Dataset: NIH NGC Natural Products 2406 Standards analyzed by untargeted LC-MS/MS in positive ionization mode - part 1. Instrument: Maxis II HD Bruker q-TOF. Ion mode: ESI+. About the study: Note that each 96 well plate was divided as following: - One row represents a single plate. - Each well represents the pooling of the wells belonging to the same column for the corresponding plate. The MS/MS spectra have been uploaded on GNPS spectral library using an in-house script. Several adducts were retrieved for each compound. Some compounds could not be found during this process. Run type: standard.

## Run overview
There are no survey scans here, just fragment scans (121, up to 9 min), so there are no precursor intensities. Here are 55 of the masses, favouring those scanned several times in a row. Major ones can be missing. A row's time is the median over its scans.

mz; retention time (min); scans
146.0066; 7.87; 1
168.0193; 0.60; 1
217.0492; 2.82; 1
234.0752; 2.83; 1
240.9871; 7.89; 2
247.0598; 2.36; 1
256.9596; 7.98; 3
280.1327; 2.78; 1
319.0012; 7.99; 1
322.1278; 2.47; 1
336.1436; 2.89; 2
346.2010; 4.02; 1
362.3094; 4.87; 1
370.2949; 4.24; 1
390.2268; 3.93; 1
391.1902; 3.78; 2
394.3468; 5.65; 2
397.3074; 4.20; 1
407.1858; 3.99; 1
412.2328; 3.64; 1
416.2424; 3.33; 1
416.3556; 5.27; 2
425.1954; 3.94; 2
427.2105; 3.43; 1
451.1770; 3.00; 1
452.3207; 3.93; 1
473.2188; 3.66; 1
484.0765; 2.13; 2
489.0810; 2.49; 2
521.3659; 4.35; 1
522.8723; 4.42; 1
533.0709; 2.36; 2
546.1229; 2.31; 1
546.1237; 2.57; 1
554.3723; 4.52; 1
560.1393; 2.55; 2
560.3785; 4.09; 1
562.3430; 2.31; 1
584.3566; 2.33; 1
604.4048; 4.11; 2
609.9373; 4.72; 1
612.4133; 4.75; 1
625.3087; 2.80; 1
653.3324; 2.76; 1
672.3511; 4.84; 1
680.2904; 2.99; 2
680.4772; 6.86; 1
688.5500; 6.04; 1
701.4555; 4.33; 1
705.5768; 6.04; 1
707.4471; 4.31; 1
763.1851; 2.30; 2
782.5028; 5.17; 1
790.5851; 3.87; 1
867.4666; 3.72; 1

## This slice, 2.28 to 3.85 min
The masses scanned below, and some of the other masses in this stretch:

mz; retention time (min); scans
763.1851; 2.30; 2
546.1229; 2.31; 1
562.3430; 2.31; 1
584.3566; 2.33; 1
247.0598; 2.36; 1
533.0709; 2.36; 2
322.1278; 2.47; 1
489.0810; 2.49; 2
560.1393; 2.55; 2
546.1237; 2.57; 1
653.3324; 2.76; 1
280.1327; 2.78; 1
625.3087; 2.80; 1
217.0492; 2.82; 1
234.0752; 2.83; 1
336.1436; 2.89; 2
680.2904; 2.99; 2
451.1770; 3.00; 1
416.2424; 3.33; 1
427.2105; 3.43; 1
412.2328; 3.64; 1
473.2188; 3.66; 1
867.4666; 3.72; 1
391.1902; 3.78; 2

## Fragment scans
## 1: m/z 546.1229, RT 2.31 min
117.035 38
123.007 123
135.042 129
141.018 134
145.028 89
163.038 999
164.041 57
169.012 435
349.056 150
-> [M+NH4]+ of C25H20O13, probably O=C(C=Cc1ccc(O)c(O)c1)OC1C=C(C(=O)O)OC(C(=O)O)C1OC(=O)C=Cc1ccc(O)c(O)c1. Confidence 0.89. Class: Carboxylic acids and derivatives.
Candidates for C25H20O13 [M+NH4]+, with the chance of each: O=C(C=Cc1ccc(O)c(O)c1)OC1C=C(C(=O)O)OC(C(=O)O)C1OC(=O)C=Cc1ccc(O)c(O)c1, p=0.89 | something else, p=0.11
Peak assignments: 135.042 C8H7O2+ (piece *C=Cc1ccc(O)c(O)c1) | 141.018 C6H5O4+ | 145.028 C9H5O2+ | 163.038 C9H7O3+ caffeoyl acylium | 169.012 C7H5O5+ | 349.056 C16H13O9+

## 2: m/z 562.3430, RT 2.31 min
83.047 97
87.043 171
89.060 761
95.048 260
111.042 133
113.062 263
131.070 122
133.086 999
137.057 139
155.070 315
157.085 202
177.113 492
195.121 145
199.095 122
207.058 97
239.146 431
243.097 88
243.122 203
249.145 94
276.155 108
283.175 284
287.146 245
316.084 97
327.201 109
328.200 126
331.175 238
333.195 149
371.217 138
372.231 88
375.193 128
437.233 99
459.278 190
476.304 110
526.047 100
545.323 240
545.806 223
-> Tentative composition C24H52NO13+. This spectrum alone may not be enough to confirm it. Confidence 0.53.
Peak assignments: 87.043 C4H7O2+ | 89.060 C4H9O2+ | 95.048 C6H7O+ | 131.070 C6H11O3+ | 133.086 C6H13O3+ | 155.070 C8H11O3+ | 157.085 C8H13O3+ | 177.113 C8H17O4+ | 195.121 C8H19O5+ | 199.095 C10H15O4+ | 239.146 C17H19O+ | 243.122 C12H19O5+ | 283.175 C12H27O7+ | 327.201 C14H31O8+ | 328.200 C13H30NO8+ | 459.278 C20H43O11+ | 545.323 C24H49O13+ (loss of NH3)

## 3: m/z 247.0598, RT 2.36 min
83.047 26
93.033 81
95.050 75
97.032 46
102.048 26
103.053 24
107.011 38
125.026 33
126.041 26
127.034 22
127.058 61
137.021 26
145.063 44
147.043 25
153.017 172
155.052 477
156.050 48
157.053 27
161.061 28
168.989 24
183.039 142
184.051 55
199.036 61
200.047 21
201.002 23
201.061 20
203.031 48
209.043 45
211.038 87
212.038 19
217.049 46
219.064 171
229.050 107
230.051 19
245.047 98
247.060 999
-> Composition C13H11O5+; not identified further.

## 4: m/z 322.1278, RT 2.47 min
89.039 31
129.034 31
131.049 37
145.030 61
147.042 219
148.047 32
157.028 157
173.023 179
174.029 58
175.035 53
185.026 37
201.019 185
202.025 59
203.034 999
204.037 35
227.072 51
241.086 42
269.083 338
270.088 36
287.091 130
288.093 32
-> [M+NH4]+ of C16H16O6, probably Heraclenol, CC(C)(O)C(O)COc1c2occc2cc2ccc(=O)oc12. Confidence 0.81.
Candidates for C16H16O6 [M+NH4]+, with the chance of each: Heraclenol, CC(C)(O)C(O)COc1c2occc2cc2ccc(=O)oc12, p=0.81 | something else, p=0.19
Peak assignments: 145.030 C9H5O2+ | 203.034 C11H7O4+ (piece *Oc1c2occc2cc2ccc(=O)oc12) | 227.072 C14H11O3+ | 241.086 C15H13O3+ | 269.083 C16H13O4+ (loss of 2 H2O + NH3) | 287.091 C16H15O5+ (loss of H2O + NH3)

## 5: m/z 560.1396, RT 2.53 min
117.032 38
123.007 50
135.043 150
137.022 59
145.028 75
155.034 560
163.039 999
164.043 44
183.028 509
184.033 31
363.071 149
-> C26H26NO13+; most likely C26H22O13 as [M+NH4]+. No structure assigned. Confidence 0.93.
Peak assignments: 135.043 C8H7O2+ | 137.022 C7H5O3+ | 145.028 C9H5O2+ | 155.034 C7H7O4+ | 163.039 C9H7O3+ | 183.028 C8H7O5+ | 363.071 C17H15O9+

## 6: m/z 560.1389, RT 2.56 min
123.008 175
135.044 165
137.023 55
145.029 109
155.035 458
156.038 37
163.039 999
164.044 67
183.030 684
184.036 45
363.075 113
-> C26H26NO13+; most likely C26H22O13 as [M+NH4]+. No structure assigned. Confidence 0.93.
Peak assignments: 135.044 C8H7O2+ | 137.023 C7H5O3+ | 145.029 C9H5O2+ | 155.035 C7H7O4+ | 163.039 C9H7O3+ | 183.030 C8H7O5+

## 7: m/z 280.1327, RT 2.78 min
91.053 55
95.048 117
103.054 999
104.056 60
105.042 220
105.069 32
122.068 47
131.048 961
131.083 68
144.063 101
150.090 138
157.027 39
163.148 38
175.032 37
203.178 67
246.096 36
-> Tentative composition C18H18NO2+. Confidence 0.84.
Peak assignments: 91.053 C7H7+ | 95.048 C6H7O+ | 103.054 C8H7+ | 131.048 C9H7O+ | 150.090 C9H12NO+

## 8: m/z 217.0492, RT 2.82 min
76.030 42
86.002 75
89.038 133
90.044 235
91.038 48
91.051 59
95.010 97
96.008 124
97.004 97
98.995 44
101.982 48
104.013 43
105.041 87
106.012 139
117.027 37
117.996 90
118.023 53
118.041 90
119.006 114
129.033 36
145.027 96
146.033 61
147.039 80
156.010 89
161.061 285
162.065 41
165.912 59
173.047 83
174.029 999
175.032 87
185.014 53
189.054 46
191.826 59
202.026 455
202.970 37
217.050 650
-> Composition C12H9O4+; not identified further. Some main peaks are unassigned, so the spectrum may be mixed.

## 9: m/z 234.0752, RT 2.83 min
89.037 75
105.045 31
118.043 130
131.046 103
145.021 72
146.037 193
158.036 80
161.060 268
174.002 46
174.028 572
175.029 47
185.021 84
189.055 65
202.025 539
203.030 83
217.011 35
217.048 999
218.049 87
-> Tentatively methoxsalen, COc1c2occc2cc2ccc(=O)oc12 or a related isomer (C12H8O4, [M+NH4]+). Confidence 0.52. Class: Coumarins and derivatives.
Candidates for C12H8O4 [M+NH4]+, with the chance of each: methoxsalen, COc1c2occc2cc2ccc(=O)oc12, p=0.29 | 2-methoxyfuro[3,2-g]chromen-7-one, COc1cc2cc3ccc(=O)oc3cc2o1, p=0.03 | sphondin, COc1cc2ccc(=O)oc2c2ccoc12, p=0.03 | something else, p=0.65
Peak assignments: 89.037 C7H5+ | 161.060 C10H9O2+ (loss of C2H3NO2) | 189.055 C11H9O3+ (loss of CH3NO) | 217.048 C12H9O4+ (loss of NH3)

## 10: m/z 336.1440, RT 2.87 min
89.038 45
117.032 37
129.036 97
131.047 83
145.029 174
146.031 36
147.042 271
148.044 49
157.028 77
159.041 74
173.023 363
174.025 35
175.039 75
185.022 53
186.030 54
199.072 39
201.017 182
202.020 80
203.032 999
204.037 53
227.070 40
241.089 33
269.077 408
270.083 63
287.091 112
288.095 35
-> C17H22NO6+; most likely C17H18O6 as [M+NH4]+. No structure assigned. Confidence 0.95.
Candidates for C17H18O6 [M+NH4]+, with the chance of each: COC(C)(C)C(O)COc1c2occc2cc2ccc(=O)oc12, p=0.49 | something else, p=0.51
Peak assignments: 89.038 C7H5+ | 145.029 C9H5O2+ | 147.042 C9H7O2+ | 175.039 C10H7O3+ | 203.032 C11H7O4+ | 227.070 C14H11O3+ | 287.091 C16H15O5+

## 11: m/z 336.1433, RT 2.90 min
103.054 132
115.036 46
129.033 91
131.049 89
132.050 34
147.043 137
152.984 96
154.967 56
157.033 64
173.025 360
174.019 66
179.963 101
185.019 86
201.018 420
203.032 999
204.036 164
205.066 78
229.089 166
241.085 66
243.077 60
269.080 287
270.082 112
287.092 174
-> C17H22NO6+; most likely C17H18O6 as [M+NH4]+. No structure assigned. Confidence 0.95. Class: Coumarins and derivatives.
Candidates for C17H18O6 [M+NH4]+, with the chance of each: COC(C)(C)C(O)COc1c2occc2cc2ccc(=O)oc12, p=0.49 | something else, p=0.51
Peak assignments: 103.054 C8H7+ | 129.033 C9H5O+ | 131.049 C9H7O+ | 147.043 C9H7O2+ | 203.032 C11H7O4+ | 205.066 C15H9O+ | 241.085 C15H13O3+ | 269.080 C16H13O4+ | 287.092 C16H15O5+

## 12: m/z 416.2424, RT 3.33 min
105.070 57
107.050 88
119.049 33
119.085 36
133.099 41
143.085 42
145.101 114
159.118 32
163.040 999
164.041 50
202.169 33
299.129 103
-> C24H34NO5+; most likely C24H30O5 as [M+NH4]+. No structure assigned. Confidence 0.97.
Candidates for C24H30O5 [M+NH4]+, with the chance of each: CC(C)=CC(O)CC(C)=CCC(O)C(C)=CCOc1ccc2ccc(=O)oc2c1, p=0.06 | CC(=CCCC(C)(O)C=CCC(C)=CCOc1ccc2ccc(=O)oc2c1)CO, p=0.04 | something else, p=0.90
Peak assignments: 105.070 C8H9+ | 107.050 C7H7O+ | 143.085 C11H11+ | 145.101 C11H13+ | 163.040 C9H7O3+ | 299.129 C18H19O4+

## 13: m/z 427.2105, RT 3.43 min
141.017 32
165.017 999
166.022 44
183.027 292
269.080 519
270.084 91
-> C25H31O6+; most likely C25H30O6 as [M+H]+. No structure assigned. Confidence 0.94. Class: Flavonoids.
Peak assignments: 165.017 C8H5O4+ | 183.027 C8H7O5+ | 269.080 C16H13O4+

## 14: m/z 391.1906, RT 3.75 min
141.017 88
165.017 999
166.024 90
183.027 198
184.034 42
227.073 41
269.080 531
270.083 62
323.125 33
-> Composition C25H27O4+; not identified further. Confidence 0.98. Class: Flavonoids.
Peak assignments: 141.017 C6H5O4+ | 165.017 C8H5O4+ | 227.073 C14H11O3+ | 269.080 C16H13O4+

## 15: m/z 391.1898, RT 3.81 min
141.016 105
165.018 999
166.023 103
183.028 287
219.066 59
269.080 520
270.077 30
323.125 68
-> Composition C25H27O4+; not identified further. Confidence 0.98. Class: Flavonoids.
Peak assignments: 165.018 C8H5O4+ | 219.066 C12H11O4+ | 269.080 C16H13O4+ | 323.125 C20H19O4+ (loss of C5H8)

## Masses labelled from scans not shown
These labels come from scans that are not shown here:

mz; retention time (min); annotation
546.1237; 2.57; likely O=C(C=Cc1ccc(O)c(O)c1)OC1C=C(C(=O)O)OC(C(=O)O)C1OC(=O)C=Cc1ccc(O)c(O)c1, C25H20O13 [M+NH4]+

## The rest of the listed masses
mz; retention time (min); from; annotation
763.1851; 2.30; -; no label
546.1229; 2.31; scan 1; likely O=C(C=Cc1ccc(O)c(O)c1)OC1C=C(C(=O)O)OC(C(=O)O)C1OC(=O)C=Cc1ccc(O)c(O)c1, C25H20O13 [M+NH4]+
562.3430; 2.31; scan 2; tentatively C24H52NO13+
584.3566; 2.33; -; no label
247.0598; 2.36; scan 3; probably C13H11O5+
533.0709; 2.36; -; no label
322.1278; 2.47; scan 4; likely Heraclenol, C16H16O6 [M+NH4]+
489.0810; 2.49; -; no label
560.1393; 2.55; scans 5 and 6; probably C26H22O13 [M+NH4]+
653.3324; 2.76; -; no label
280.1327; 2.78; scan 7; tentatively C18H18NO2+
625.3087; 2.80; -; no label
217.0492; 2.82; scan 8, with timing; probably [M+H]+ of the molecule that gives 234.0752 (tentatively methoxsalen or an isomer)
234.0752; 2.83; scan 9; tentatively methoxsalen or an isomer, C12H8O4 [M+NH4]+
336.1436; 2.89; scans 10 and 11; probably C17H18O6 [M+NH4]+
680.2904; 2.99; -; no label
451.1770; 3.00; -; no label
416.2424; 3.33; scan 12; probably C24H30O5 [M+NH4]+
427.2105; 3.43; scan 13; probably C25H30O6 [M+H]+
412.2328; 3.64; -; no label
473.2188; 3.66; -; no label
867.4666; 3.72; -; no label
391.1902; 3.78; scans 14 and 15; C25H27O4+

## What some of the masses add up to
- At 2.83 min, 2 masses probably come from one molecule, tentatively methoxsalen or an isomer (C12H8O4): 234.0752 [M+NH4]+ and 217.0492 [M+H]+.